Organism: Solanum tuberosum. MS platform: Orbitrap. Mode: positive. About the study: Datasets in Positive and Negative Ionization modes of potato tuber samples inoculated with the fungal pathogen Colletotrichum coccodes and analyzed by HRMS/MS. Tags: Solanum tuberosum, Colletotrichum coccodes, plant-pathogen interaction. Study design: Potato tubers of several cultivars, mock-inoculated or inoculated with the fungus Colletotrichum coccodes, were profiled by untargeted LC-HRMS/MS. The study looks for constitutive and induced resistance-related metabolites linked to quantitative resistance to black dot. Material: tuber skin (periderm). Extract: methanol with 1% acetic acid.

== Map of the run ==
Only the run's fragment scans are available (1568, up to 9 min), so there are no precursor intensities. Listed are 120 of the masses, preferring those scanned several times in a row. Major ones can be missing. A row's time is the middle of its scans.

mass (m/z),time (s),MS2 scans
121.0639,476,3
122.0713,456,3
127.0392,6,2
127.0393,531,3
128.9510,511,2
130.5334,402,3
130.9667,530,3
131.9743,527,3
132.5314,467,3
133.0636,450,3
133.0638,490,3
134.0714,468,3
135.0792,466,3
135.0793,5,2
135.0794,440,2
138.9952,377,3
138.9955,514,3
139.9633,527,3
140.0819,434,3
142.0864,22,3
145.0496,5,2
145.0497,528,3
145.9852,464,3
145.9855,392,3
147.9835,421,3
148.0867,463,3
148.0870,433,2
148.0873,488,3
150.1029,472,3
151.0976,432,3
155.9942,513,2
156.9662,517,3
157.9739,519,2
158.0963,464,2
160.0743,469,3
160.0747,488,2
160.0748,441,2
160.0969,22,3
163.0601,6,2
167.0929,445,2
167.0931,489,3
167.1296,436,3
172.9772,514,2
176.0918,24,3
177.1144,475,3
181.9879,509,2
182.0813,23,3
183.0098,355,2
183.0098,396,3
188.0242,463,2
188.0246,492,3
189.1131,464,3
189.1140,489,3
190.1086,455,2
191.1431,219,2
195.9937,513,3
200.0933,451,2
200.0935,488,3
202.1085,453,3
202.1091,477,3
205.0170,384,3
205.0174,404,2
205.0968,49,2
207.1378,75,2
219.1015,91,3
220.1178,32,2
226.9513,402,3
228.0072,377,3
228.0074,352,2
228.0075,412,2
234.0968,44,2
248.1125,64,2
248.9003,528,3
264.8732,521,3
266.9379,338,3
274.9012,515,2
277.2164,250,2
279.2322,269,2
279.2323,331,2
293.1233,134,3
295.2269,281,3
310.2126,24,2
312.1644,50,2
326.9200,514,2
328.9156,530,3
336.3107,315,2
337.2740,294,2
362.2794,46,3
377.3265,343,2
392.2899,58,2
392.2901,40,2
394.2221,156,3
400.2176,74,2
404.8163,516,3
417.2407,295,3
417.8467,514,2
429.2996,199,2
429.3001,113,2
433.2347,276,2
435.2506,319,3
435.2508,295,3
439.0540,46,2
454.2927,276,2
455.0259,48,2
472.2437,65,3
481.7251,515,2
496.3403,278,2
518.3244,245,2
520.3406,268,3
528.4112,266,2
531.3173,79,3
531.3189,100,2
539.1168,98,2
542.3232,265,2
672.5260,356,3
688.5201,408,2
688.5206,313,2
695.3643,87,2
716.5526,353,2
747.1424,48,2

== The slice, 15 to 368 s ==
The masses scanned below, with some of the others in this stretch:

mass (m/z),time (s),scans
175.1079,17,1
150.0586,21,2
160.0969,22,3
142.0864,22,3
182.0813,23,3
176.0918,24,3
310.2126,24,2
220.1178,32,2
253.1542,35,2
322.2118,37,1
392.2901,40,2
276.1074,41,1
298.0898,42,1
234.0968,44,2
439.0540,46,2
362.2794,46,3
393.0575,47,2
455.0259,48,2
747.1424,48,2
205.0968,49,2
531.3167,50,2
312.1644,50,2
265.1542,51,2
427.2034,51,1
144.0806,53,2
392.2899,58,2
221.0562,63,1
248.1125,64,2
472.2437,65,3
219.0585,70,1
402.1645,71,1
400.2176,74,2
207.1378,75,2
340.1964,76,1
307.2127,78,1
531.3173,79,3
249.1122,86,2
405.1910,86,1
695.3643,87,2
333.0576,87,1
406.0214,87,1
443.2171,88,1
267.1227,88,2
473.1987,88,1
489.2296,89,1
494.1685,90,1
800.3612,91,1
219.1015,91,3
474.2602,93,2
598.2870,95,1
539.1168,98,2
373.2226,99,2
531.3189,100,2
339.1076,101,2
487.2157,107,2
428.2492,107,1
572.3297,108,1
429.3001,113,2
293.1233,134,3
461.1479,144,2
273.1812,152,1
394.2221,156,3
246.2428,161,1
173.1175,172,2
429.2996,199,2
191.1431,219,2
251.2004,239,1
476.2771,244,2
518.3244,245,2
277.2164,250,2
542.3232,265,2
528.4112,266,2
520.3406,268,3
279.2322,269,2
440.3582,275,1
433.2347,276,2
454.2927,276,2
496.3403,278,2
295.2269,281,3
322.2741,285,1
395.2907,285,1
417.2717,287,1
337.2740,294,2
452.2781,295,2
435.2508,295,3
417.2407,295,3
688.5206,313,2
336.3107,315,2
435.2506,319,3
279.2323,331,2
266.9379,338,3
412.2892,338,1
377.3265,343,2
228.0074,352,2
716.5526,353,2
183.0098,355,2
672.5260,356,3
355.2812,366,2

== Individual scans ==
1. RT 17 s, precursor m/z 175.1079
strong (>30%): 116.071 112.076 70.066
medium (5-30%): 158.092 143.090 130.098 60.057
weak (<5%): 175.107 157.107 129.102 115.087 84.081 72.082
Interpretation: C7H15N2O3+; most likely C7H14N2O3 as [M+H]+. No structure assigned. (p = 0.79). Likely class: Carboxylic acids and derivatives.
Peak assignments:
  175.107 C7H15N2O3+ precursor
  116.071 C5H10NO2+ (C2H5NO lost)
  112.076 C6H10NO+ (CH5NO2 lost)
  70.066 C4H8N+

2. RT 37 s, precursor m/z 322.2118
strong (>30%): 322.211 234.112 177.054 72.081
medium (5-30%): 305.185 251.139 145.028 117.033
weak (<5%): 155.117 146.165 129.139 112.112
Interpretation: C17H28N3O3+; most likely C17H27N3O3 as [M+H]+. No structure assigned. (p = 1.00). Likely class: Phenols.
Possible structures for C17H27N3O3 [M+H]+ (probability):
  COc1cc(C=CC(=O)NCCCNCCCCN)ccc1O (in silico) (18%)
  COc1cc(C=CC(=O)NCCCCNCCCN)ccc1O (16%)
  something else (66%)
Peak assignments:
  322.211 C17H28N3O3+ precursor
  305.185 C17H25N2O3+ (NH3 lost)
  251.139 C13H19N2O3+ (C4H9N lost)
  234.112 C13H16NO3+ (C4H12N2 lost)
  177.054 C10H9O3+
  145.028 C9H5O2+
  129.139 C7H17N2+
  117.033 C8H5O+
  72.081 C4H10N+

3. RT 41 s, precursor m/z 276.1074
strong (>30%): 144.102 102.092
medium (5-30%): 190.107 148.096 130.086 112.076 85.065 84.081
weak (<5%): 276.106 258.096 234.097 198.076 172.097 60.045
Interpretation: C11H18NO7+; most likely C11H17NO7 as [M+H]+. No structure assigned. (p = 0.98). Likely class: Carboxylic acids and derivatives.
Peak assignments:
  276.106 C11H18NO7+ precursor
  190.107 C8H16NO4+ (C3H2O3 lost)
  148.096 C6H14NO3+
  144.102 C7H14NO2+
  130.086 C6H12NO2+
  112.076 C6H10NO+
  102.092 C5H12NO+
  85.065 C5H9O+
  84.081 C5H10N+
  60.045 C2H6NO+

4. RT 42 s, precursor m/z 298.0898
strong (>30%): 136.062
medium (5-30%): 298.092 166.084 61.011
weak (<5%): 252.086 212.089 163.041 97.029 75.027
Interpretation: Appears at about the same time as scan 3, and together they fit one molecule, C11H17NO7, as [M+H]+ there and [M+Na]+ here. The ion is then C11H17NNaO7+.
Peak assignments:
  298.092 C11H17NNaO7+ precursor
  166.084 C7H13NNaO2+
  136.062 C4H10NO4+

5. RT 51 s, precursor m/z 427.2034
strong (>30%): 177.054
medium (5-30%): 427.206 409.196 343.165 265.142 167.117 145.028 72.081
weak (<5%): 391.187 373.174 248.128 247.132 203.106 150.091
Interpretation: Tentative formulas, best first: C18H32N2NaO8+, score 0.10. Low-mass fragments fit 72.081 C4H10N+.

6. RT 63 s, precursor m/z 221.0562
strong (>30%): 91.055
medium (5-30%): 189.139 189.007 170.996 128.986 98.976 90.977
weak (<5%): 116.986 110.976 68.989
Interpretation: Tentative formulas, best first: C10H9N2O4+, score 0.46. Low-mass fragments fit 91.055 C7H7+. Possible markers: 91.055 (benzyl or tropylium).

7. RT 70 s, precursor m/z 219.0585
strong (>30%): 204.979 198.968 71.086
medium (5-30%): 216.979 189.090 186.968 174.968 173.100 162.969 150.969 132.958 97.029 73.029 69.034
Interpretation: Unassigned.

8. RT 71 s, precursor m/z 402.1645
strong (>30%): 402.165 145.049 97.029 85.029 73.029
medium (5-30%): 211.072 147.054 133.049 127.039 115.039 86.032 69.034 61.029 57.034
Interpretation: C18H25N3NaO6+; most likely C18H25N3O6 as [M+Na]+. No structure assigned. This ion alone may not settle the call. (p = 0.73).
Peak assignments:
  402.165 C18H25N3NaO6+ precursor
  147.054 C6H8N2NaO+
  145.049 C6H9O4+
  133.049 C5H9O4+
  127.039 C6H7O3+
  115.039 C5H7O3+
  97.029 C5H5O2+
  85.029 C4H5O2+
  73.029 C3H5O2+
  69.034 C4H5O+
  61.029 C2H5O2+
  57.034 C3H5O+

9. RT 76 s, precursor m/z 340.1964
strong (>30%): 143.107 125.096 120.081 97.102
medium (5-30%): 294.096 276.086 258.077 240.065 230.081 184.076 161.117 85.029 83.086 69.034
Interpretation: Ion formula C14H30NO8+; adduct and structure open. (p = 1.00). Likely class: Fatty Acyls.
Peak assignments:
  184.076 C12H10NO+
  161.117 C8H17O3+
  143.107 C8H15O2+
  125.096 C8H13O+
  97.102 C7H13+
  85.029 C4H5O2+
  83.086 C6H11+
  69.034 C4H5O+

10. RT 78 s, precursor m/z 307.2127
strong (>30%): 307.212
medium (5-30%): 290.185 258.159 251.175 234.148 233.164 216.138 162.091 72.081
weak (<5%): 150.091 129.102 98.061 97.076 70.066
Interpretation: Level 4: C16H26N4O2 | [M+H]+.
Peak assignments:
  307.212 C16H27N4O2+ precursor
  290.185 C16H24N3O2+ (NH3 lost)
  258.159 C15H20N3O+
  251.175 C14H23N2O2+ (C2H4N2 lost)
  234.148 C14H20NO2+ (C2H7N3 lost)
  233.164 C14H21N2O+ (C2H6N2O lost)
  162.091 C10H12NO+
  150.091 C9H12NO+
  129.102 C6H13N2O+
  98.061 C5H8NO+
  97.076 C5H9N2+
  72.081 C4H10N+
  70.066 C4H8N+

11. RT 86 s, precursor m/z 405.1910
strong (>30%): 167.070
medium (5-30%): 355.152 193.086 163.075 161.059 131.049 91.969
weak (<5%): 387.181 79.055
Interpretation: C22H29O7+; most likely C22H28O7 as [M+H]+. No structure assigned. (p = 0.72).
Peak assignments:
  387.181 C22H27O6+ (H2O lost)
  193.086 C11H13O3+
  167.070 C9H11O3+
  163.075 C10H11O2+
  161.059 C10H9O2+
  131.049 C9H7O+

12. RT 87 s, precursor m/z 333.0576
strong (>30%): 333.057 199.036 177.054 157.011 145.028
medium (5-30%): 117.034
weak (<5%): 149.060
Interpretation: Likely feruloyl malate, COc1cc(C=CC(=O)OC(CC(=O)O)C(=O)O)ccc1O (C14H14O8, [M+Na]+). (p = 0.83). Likely class: Cinnamic acids and derivatives.
Possible structures for C14H14O8 [M+Na]+ (probability):
  feruloyl malate, COc1cc(C=CC(=O)OC(CC(=O)O)C(=O)O)ccc1O (83%)
  something else (17%)
Peak assignments:
  333.057 C14H14NaO8+ precursor
  199.036 C10H8NaO3+
  177.054 C10H9O3+ feruloyl acylium
  157.011 C4H6NaO5+
  145.028 C9H5O2+
  117.034 C8H5O+

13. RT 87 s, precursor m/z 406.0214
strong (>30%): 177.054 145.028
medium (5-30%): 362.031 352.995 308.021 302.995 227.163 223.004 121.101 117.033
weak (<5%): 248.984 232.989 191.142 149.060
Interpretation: Low-mass fragments fit 121.101 C9H13+.

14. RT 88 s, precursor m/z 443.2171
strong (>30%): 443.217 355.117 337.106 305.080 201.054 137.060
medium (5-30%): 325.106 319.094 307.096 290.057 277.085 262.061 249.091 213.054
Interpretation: Best ion formula, uncertain: C24H31N2O6+. Much of the strong signal is not assigned to this ion.

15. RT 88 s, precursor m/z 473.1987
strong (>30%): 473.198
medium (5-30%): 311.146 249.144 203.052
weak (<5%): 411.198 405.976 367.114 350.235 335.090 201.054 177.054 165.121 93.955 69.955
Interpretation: C20H34NaO11+; most likely C20H34O11 as [M+Na]+. No structure assigned. (p = 0.94).
Peak assignments:
  473.198 C20H34NaO11+ precursor
  411.198 C19H32NaO8+ (CH2O3 lost)
  311.146 C14H24NaO6+
  203.052 C6H12NaO6+
  201.054 C12H9O3+
  177.054 C10H9O3+

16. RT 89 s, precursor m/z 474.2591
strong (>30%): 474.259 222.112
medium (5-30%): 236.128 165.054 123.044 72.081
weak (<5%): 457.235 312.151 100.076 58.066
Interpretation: Likely Di-dihydrocaffeoyl spermidine, O=C(CCc1ccc(O)c(O)c1)NCCCCNCCCNC(=O)CCc1ccc(O)c(O)c1 (C25H35N3O6, [M+H]+). (p = 0.82). Likely class: Phenols.
Possible structures for C25H35N3O6 [M+H]+ (probability):
  Di-dihydrocaffeoyl spermidine, O=C(CCc1ccc(O)c(O)c1)NCCCCNCCCNC(=O)CCc1ccc(O)c(O)c1 (82%)
  NCCCCN(CCCNC(=O)CCc1ccc(O)c(O)c1)C(=O)CCc1ccc(O)c(O)c1 (6%)
  NCCCNCCCCN(C(=O)CCc1ccc(O)c(O)c1)C(=O)CCc1ccc(O)c(O)c1 (3%)
  NCCCN(CCCCNC(=O)CCc1ccc(O)c(O)c1)C(=O)CCc1ccc(O)c(O)c1 (3%)
  something else (6%)
Peak assignments:
  474.259 C25H36N3O6+ precursor
  236.128 C13H18NO3+ (*CCCCNC(=O)CCc1ccc(O)c(O)c1)
  222.112 C12H16NO3+ (*CCCNC(=O)CCc1ccc(O)c(O)c1)
  165.054 C9H9O3+ (*C(=O)CCc1ccc(O)c(O)c1)
  123.044 C7H7O2+ (*Cc1ccc(O)c(O)c1)
  100.076 C5H10NO+
  72.081 C4H10N+

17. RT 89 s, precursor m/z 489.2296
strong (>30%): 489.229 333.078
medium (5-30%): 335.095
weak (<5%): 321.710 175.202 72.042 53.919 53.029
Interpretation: Best ion formula, uncertain: C21H38NaO11+. This scan alone may not settle the call. (p = 0.90).
Possible structures for C21H38O11 [M+Na]+ (probability):
  CC(=CCOC1OC(COC2OCC(O)C(O)C2O)C(O)C(O)C1O)CCCC(C)(C)O (5%)
  C=CC(C)(CCCC(C)CO)OC1OC(COC2OCC(O)C(O)C2O)C(O)C(O)C1O (in silico) (5%)
  CC(=CCOC1OC(COC2OC(CO)C(O)C2O)C(O)C(O)C1O)CCCC(C)(C)O (4%)
  something else (86%)
Peak assignments:
  489.229 C21H38NaO11+ precursor
  335.095 C11H20NaO10+
  333.078 C11H18NaO10+

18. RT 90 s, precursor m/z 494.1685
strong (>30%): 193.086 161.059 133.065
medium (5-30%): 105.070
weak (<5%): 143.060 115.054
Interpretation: C20H32NO11S+; most likely C20H28O11S as [M+NH4]+. No structure assigned. This ion alone may not settle the call. (p = 0.76).
Peak assignments:
  193.086 C11H13O3+
  161.059 C10H9O2+
  133.065 C9H9O+
  105.070 C8H9+

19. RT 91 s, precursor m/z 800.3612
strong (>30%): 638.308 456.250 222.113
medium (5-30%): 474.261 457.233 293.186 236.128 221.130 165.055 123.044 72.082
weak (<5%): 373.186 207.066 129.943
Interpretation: C40H54N3O14+; most likely C40H53N3O14 as [M+H]+. No structure assigned. (p = 0.86). Likely class: Phenols.
Peak assignments:
  638.308 C34H44N3O9+
  474.261 C25H36N3O6+
  457.233 C25H33N2O6+
  456.250 C25H34N3O5+
  293.186 C16H25N2O3+
  236.128 C13H18NO3+
  222.113 C12H16NO3+
  221.130 C12H17N2O2+
  207.066 C11H11O4+
  165.055 C9H9O3+
  123.044 C7H7O2+
  72.082 C4H10N+

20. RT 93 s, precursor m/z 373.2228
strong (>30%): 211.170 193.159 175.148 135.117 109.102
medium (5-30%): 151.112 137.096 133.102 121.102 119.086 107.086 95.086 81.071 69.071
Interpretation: C19H33O7+; most likely C19H32O7 as [M+H]+. No structure assigned. (p = 0.97). Likely class: Fatty Acyls.
Possible structures for C19H32O7 [M+H]+ (probability):
  CC1=CC(=O)CC(C)(C)C1CCC(C)OC1OC(CO)C(O)C(O)C1O (12%)
  something else (88%)
Peak assignments:
  211.170 C13H23O2+
  193.159 C13H21O+
  175.148 C13H19+
  151.112 C10H15O+
  137.096 C9H13O+
  135.117 C10H15+
  133.102 C10H13+
  121.102 C9H13+
  119.086 C9H11+
  109.102 C8H13+
  107.086 C8H11+
  95.086 C7H11+
  81.071 C6H9+
  69.071 C5H9+

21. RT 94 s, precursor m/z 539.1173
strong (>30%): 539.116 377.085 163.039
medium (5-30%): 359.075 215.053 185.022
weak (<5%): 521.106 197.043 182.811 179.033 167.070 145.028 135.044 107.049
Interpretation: C25H24O12, [M+Na]+: Isochlorogenic acid A or an isomer (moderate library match). C(=Cc1ccc(O)c(O)c1)C(=O)OC1CC(O)(C(=O)O)CC(OC(=O)C=Cc2ccc(O)c(O)c2)C1O Alternative with the same formula: 3,4-di-O-caffeoylquinic acid (O=C(C=Cc1ccc(O)c(O)c1)OC1CC(O)(C(=O)O)CC(O)C1OC(=O)C=Cc1ccc(O)c(O)c1). Compound class: Organic oxygen compounds > Organooxygen compounds.
Peak assignments:
  539.116 C25H24NaO12+ precursor
  521.106 C25H22NaO11+ (H2O lost)
  377.085 C16H18NaO9+
  215.053 C7H12NaO6+
  197.043 C7H10NaO5+
  185.022 C9H6NaO3+
  179.033 C7H8NaO4+
  163.039 C9H7O3+

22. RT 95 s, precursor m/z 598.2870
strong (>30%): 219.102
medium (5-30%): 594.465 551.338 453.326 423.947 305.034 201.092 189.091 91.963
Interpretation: Ion formula C29H44NO12+; adduct and structure open. (p = 0.96).
Possible structures for C29H40O12 [M+NH4]+ (probability):
  COc1cc(C2c3c(cc(CO)c(O)c3CO)CC(CO)C2COC2OC(CO)C(C)C(O)C2O)cc(CO)c1O (9%)
  COc1cc2c(c(OC)c1O)C(c1cc(OC)c(OC)c(OC)c1)C(COC1OC(C)C(O)C(O)C1O)C(CO)C2 (5%)
  something else (86%)
Peak assignments:
  219.102 C13H15O3+
  201.092 C13H13O2+
  189.091 C12H13O2+

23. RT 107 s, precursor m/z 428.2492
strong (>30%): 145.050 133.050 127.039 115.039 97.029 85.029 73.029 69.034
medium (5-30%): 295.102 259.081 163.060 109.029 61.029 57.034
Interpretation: C18H38NO10+; most likely C18H34O10 as [M+NH4]+. No structure assigned. (p = 1.00). Likely class: Fatty Acyls.
Possible structures for C18H34O10 [M+NH4]+ (probability):
  CCCCCCCOC1OC(COC2OCC(O)C(O)C2O)C(O)C(O)C1O (in silico) (20%)
  something else (80%)
Peak assignments:
  163.060 C6H11O5+
  145.050 C6H9O4+
  133.050 C5H9O4+
  127.039 C6H7O3+
  115.039 C5H7O3+
  109.029 C6H5O2+
  97.029 C5H5O2+
  85.029 C4H5O2+
  73.029 C3H5O2+
  69.034 C4H5O+
  61.029 C2H5O2+
  57.034 C3H5O+

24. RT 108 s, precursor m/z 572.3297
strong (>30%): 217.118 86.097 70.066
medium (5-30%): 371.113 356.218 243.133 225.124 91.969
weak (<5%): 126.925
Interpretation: C26H46N5O9+; most likely C26H45N5O9 as [M+H]+. No structure assigned. (p = 0.90). Likely class: Polypeptides.
Peak assignments:
  356.218 C17H30N3O5+
  243.133 C11H19N2O4+
  225.124 C11H17N2O3+
  217.118 C9H17N2O4+
  86.097 C5H12N+
  70.066 C4H8N+

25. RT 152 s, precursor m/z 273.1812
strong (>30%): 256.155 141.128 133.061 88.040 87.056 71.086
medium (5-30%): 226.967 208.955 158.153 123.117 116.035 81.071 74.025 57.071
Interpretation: C13H25N2O4+; most likely C13H24N2O4 as [M+H]+. No structure assigned. (p = 1.00). Likely class: Carboxylic acids and derivatives.
Possible structures for C13H24N2O4 [M+H]+ (probability):
  Asn-C9:0, CCCCCCCCC(=O)NC(CC(N)=O)C(=O)O (in silico) (11%)
  something else (89%)
Peak assignments:
  256.155 C13H22NO4+ (NH3 lost)
  141.128 C9H17O+
  133.061 C4H9N2O3+
  123.117 C9H15+
  116.035 C4H6NO3+
  88.040 C3H6NO2+
  87.056 C3H7N2O+
  81.071 C6H9+
  74.025 C2H4NO2+
  71.086 C5H11+
  57.071 C4H9+

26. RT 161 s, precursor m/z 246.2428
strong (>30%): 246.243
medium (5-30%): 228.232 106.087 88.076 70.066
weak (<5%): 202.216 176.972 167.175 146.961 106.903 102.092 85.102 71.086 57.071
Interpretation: Ion formula C14H32NO2+; adduct and structure open. (p = 1.00).
Peak assignments:
  246.243 C14H32NO2+ precursor
  228.232 C14H30NO+ (H2O lost)
  202.216 C12H28NO+ (C2H4O lost)
  85.102 C6H13+
  71.086 C5H11+
  57.071 C4H9+

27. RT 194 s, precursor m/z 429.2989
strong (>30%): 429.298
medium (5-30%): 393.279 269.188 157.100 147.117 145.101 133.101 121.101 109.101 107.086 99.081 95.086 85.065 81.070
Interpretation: C27H41O4+; most likely C27H40O4 as [M+H]+. No structure assigned. This scan alone may not settle the call. (p = 0.79).
Possible structures for C27H40O4 [M+H]+ (probability):
  CC(=O)OC1CC2C3(C)CCCC(C)(C)C3CCC2(C)C2CC=C(C=O)C(C=O)C12C (5%)
  9-Dehydrohecogenin, CC1CCC2(OC1)OC1CC3C4CCC5CC(O)CCC5(C)C4=CC(=O)C3(C)C1C2C (3%)
  CC1CCC2(OC1)OC1CC3C4C(=O)C=C5CC(O)CCC5(C)C4CCC3(C)C1C2C (3%)
  something else (89%)
Peak assignments:
  429.298 C27H41O4+ precursor
  393.279 C27H37O2+ (2 H2O lost)
  147.117 C11H15+
  145.101 C11H13+
  133.101 C10H13+
  121.101 C9H13+
  109.101 C8H13+
  107.086 C8H11+
  99.081 C6H11O+
  95.086 C7H11+
  85.065 C5H9O+
  81.070 C6H9+

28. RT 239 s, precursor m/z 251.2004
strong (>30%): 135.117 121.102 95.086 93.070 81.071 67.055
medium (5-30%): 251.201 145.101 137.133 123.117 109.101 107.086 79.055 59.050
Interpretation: Ion formula C16H27O2+; adduct and structure open. (p = 1.00). Likely class: Fatty Acyls.
Peak assignments:
  251.201 C16H27O2+ precursor
  137.133 C10H17+
  135.117 C10H15+
  123.117 C9H15+
  121.102 C9H13+
  109.101 C8H13+
  107.086 C8H11+
  95.086 C7H11+
  93.070 C7H9+
  81.071 C6H9+
  79.055 C6H7+
  67.055 C5H7+
  59.050 C3H7O+

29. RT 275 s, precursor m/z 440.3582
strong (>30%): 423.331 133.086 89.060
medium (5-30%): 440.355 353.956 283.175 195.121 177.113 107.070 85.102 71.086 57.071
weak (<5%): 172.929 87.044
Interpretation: C22H50NO7+; most likely C22H46O7 as [M+NH4]+. No structure assigned. (p = 0.95). Likely class: Organooxygen compounds.
Possible structures for C22H46O7 [M+NH4]+ (probability):
  CCCCCCCCCCOCCOCCOCCOCCOCCOCCO (45%)
  CC(C)CCCCCCCOCCOCCOCCOCCOCCOCCO (6%)
  something else (49%)
Peak assignments:
  440.355 C22H50NO7+ precursor
  423.331 C22H47O7+ (NH3 lost)
  283.175 C12H27O7+
  177.113 C8H17O4+
  133.086 C6H13O3+
  107.070 C4H11O3+
  89.060 C4H9O2+
  87.044 C4H7O2+
  85.102 C6H13+
  71.086 C5H11+
  57.071 C4H9+

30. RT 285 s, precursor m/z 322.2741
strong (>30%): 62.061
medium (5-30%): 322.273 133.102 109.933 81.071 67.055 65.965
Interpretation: NAE 18:3, C20H35NO2, [M+H]+; N-acylethanolamine by its class-specific fragments. The chain is known only by its carbons and double bonds.
Peak assignments:
  322.273 C20H36NO2+ precursor
  133.102 C10H13+
  81.071 C6H9+
  67.055 C5H7+
  62.061 C2H8NO+

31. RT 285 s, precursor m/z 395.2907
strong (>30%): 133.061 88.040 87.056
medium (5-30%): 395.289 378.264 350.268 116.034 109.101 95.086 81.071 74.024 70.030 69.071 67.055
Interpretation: Tentative: FA 18:2 amide of asparagine (C22H38N2O4, [M+H]+). Belongs to N-acyl amide.
Peak assignments:
  395.289 C22H39N2O4+ precursor
  133.061 C4H9N2O3+
  116.034 C4H6NO3+
  109.101 C8H13+
  95.086 C7H11+
  88.040 C3H6NO2+
  87.056 C3H7N2O+
  81.071 C6H9+
  74.024 C2H4NO2+
  70.030 C3H4NO+
  69.071 C5H9+
  67.055 C5H7+

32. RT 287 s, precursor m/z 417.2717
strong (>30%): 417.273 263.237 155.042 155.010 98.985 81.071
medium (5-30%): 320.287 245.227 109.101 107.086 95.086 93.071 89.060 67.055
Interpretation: Comes out with scan 31, and the two masses fit one molecule, C22H38N2O4, as [M+H]+ there and [M+Na]+ here. Going by this scan only: Low-mass fragments fit 109.101 C8H13+, 107.086 C8H11+, 95.086 C7H11+, 93.071 C7H9+, 89.060 C4H9O2+, 81.071 C6H9+, 67.055 C5H7+. Possible markers: 89.060 (polyethylene glycol unit).

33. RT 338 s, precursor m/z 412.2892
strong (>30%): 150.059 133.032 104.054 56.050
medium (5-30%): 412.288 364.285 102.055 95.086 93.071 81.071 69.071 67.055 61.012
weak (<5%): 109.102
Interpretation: Lipid FA 18:2 amide of methionine (C23H41NO3S, [M+H]+), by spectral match. Compound class: N-acyl amide.
Peak assignments:
  412.288 C23H42NO3S+ precursor
  364.285 C22H38NO3+ (CH4S lost)
  150.059 C5H12NO2S+
  133.032 C5H9O2S+
  109.102 C8H13+
  104.054 C4H10NS+
  102.055 C4H8NO2+
  95.086 C7H11+
  93.071 C7H9+
  81.071 C6H9+
  69.071 C5H9+
  67.055 C5H7+
  61.012 C2H5S+
  56.050 C3H6N+

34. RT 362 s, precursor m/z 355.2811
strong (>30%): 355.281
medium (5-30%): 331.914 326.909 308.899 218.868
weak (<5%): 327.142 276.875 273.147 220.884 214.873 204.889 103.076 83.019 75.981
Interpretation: Best ion formula, uncertain: C19H40NaO4+. This ion alone may not settle the call.

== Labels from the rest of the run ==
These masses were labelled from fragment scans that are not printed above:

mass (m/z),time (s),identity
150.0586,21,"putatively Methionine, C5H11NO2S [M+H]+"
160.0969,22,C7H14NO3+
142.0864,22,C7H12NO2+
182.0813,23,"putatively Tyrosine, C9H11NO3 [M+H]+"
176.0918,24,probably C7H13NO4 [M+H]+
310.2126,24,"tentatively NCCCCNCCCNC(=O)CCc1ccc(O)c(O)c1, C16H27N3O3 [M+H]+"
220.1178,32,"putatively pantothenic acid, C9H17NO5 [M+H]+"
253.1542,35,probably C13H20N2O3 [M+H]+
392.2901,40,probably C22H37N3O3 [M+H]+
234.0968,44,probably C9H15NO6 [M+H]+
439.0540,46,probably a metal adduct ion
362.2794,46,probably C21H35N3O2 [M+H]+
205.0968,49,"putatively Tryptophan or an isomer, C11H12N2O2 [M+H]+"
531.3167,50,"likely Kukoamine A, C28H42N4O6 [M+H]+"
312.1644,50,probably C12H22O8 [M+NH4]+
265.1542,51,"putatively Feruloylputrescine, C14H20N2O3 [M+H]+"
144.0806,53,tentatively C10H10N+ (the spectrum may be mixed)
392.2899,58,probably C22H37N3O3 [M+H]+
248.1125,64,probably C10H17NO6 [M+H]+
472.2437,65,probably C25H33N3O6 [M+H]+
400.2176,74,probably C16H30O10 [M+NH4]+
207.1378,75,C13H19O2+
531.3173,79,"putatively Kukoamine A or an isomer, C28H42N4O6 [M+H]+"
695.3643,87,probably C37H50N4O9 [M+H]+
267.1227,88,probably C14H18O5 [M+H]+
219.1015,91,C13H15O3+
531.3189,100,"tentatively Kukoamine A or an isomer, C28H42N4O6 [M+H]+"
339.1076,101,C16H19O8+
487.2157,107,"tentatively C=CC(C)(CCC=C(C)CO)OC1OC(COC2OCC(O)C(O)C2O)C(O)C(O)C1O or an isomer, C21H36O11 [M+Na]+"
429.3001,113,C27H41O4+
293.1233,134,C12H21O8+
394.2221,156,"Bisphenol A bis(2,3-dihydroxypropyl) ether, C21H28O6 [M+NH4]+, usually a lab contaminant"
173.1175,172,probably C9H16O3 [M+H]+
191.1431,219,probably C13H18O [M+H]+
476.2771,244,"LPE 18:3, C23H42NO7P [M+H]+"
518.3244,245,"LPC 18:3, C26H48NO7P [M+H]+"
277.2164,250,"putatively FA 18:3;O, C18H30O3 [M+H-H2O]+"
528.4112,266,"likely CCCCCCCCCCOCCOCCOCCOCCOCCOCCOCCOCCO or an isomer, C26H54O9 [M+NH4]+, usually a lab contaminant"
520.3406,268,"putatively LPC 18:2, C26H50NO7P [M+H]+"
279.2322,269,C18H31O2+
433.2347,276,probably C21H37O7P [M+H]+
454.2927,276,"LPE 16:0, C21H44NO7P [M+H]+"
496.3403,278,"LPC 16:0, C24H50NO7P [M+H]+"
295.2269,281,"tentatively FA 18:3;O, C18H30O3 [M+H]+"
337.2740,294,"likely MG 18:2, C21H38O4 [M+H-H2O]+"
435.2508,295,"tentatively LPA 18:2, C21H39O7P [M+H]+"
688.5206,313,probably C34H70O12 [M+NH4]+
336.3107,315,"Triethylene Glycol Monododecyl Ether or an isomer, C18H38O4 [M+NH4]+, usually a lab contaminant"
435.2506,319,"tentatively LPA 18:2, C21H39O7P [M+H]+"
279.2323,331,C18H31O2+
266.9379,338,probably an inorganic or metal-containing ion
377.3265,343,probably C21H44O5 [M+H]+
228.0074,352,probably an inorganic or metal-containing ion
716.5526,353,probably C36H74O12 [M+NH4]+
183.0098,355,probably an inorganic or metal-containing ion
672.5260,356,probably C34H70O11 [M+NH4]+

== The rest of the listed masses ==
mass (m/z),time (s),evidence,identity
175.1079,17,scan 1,probably C7H14N2O3 [M+H]+
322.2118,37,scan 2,probably C17H27N3O3 [M+H]+
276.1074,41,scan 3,probably C11H17NO7 [M+H]+
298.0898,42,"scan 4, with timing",probably [M+Na]+ of the molecule that gives 276.1074 (C11H17NO7)
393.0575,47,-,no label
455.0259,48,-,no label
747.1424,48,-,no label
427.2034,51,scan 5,no label
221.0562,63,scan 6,no label
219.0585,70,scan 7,no label
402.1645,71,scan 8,probably C18H25N3O6 [M+Na]+
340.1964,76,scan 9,C14H30NO8+
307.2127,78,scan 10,probably C16H26N4O2 [M+H]+
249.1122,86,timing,probably [M+H-H2O]+ of the molecule that gives 267.1227 (C14H18O5)
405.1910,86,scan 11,probably C22H28O7 [M+H]+
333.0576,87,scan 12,"likely feruloyl malate, C14H14O8 [M+Na]+"
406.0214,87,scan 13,no label
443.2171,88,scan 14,tentatively C24H31N2O6+ (the spectrum may be mixed)
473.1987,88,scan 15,probably C20H34O11 [M+Na]+
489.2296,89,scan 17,tentatively C21H38NaO11+
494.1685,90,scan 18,probably C20H28O11S [M+NH4]+
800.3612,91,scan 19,probably C40H53N3O14 [M+H]+
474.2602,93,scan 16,"likely Di-dihydrocaffeoyl spermidine, C25H35N3O6 [M+H]+"
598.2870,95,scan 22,C29H44NO12+
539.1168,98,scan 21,"tentatively Isochlorogenic acid A or an isomer, C25H24O12 [M+Na]+"
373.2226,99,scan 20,probably C19H32O7 [M+H]+
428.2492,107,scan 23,probably C18H34O10 [M+NH4]+
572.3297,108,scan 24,probably C26H45N5O9 [M+H]+
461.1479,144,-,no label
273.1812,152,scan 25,probably C13H24N2O4 [M+H]+
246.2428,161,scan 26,C14H32NO2+
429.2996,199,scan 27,probably C27H40O4 [M+H]+
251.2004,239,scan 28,C16H27O2+
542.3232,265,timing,probably [M+Na]+ of the molecule that gives 520.3406 (putatively LPC 18:2)
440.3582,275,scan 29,"probably C22H46O7 [M+NH4]+, in a PEG-type series, so probably a contaminant"
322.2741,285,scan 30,"NAE 18:3, C20H35NO2 [M+H]+"
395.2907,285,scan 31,"tentatively FA 18:2 amide of asparagine or an isomer, C22H38N2O4 [M+H]+"
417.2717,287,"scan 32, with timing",probably [M+Na]+ of the molecule that gives 395.2907 (tentatively FA 18:2 amide of asparagine or an isomer)
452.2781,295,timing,probably [M+NH4]+ of the molecule that gives 435.2508 (tentatively LPA 18:2)
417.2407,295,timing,probably [M+H-H2O]+ of the molecule that gives 435.2508 (tentatively LPA 18:2)
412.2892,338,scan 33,"putatively FA 18:2 amide of methionine, C23H41NO3S [M+H]+"
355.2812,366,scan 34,tentatively C19H40NaO4+

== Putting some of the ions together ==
- At 41 s, 2 masses probably come from one molecule, C11H17NO7: 276.1074 [M+H]+ and 298.0898 [M+Na]+.
- At 88 s, 2 masses probably come from one molecule, C14H18O5: 267.1227 [M+H]+ and 249.1122 [M+H-H2O]+.
- At 268 s, 2 masses probably come from one molecule, putatively LPC 18:2 (C26H50NO7P): 520.3406 [M+H]+ and 542.3232 [M+Na]+.
- At 285 s, 2 masses probably come from one molecule, tentatively FA 18:2 amide of asparagine or an isomer (C22H38N2O4): 395.2907 [M+H]+ and 417.2717 [M+Na]+.
- At 295 s, 3 masses probably come from one molecule, tentatively LPA 18:2 (C21H39O7P): 435.2508 [M+H]+, 452.2781 [M+NH4]+ and 417.2407 [M+H-H2O]+.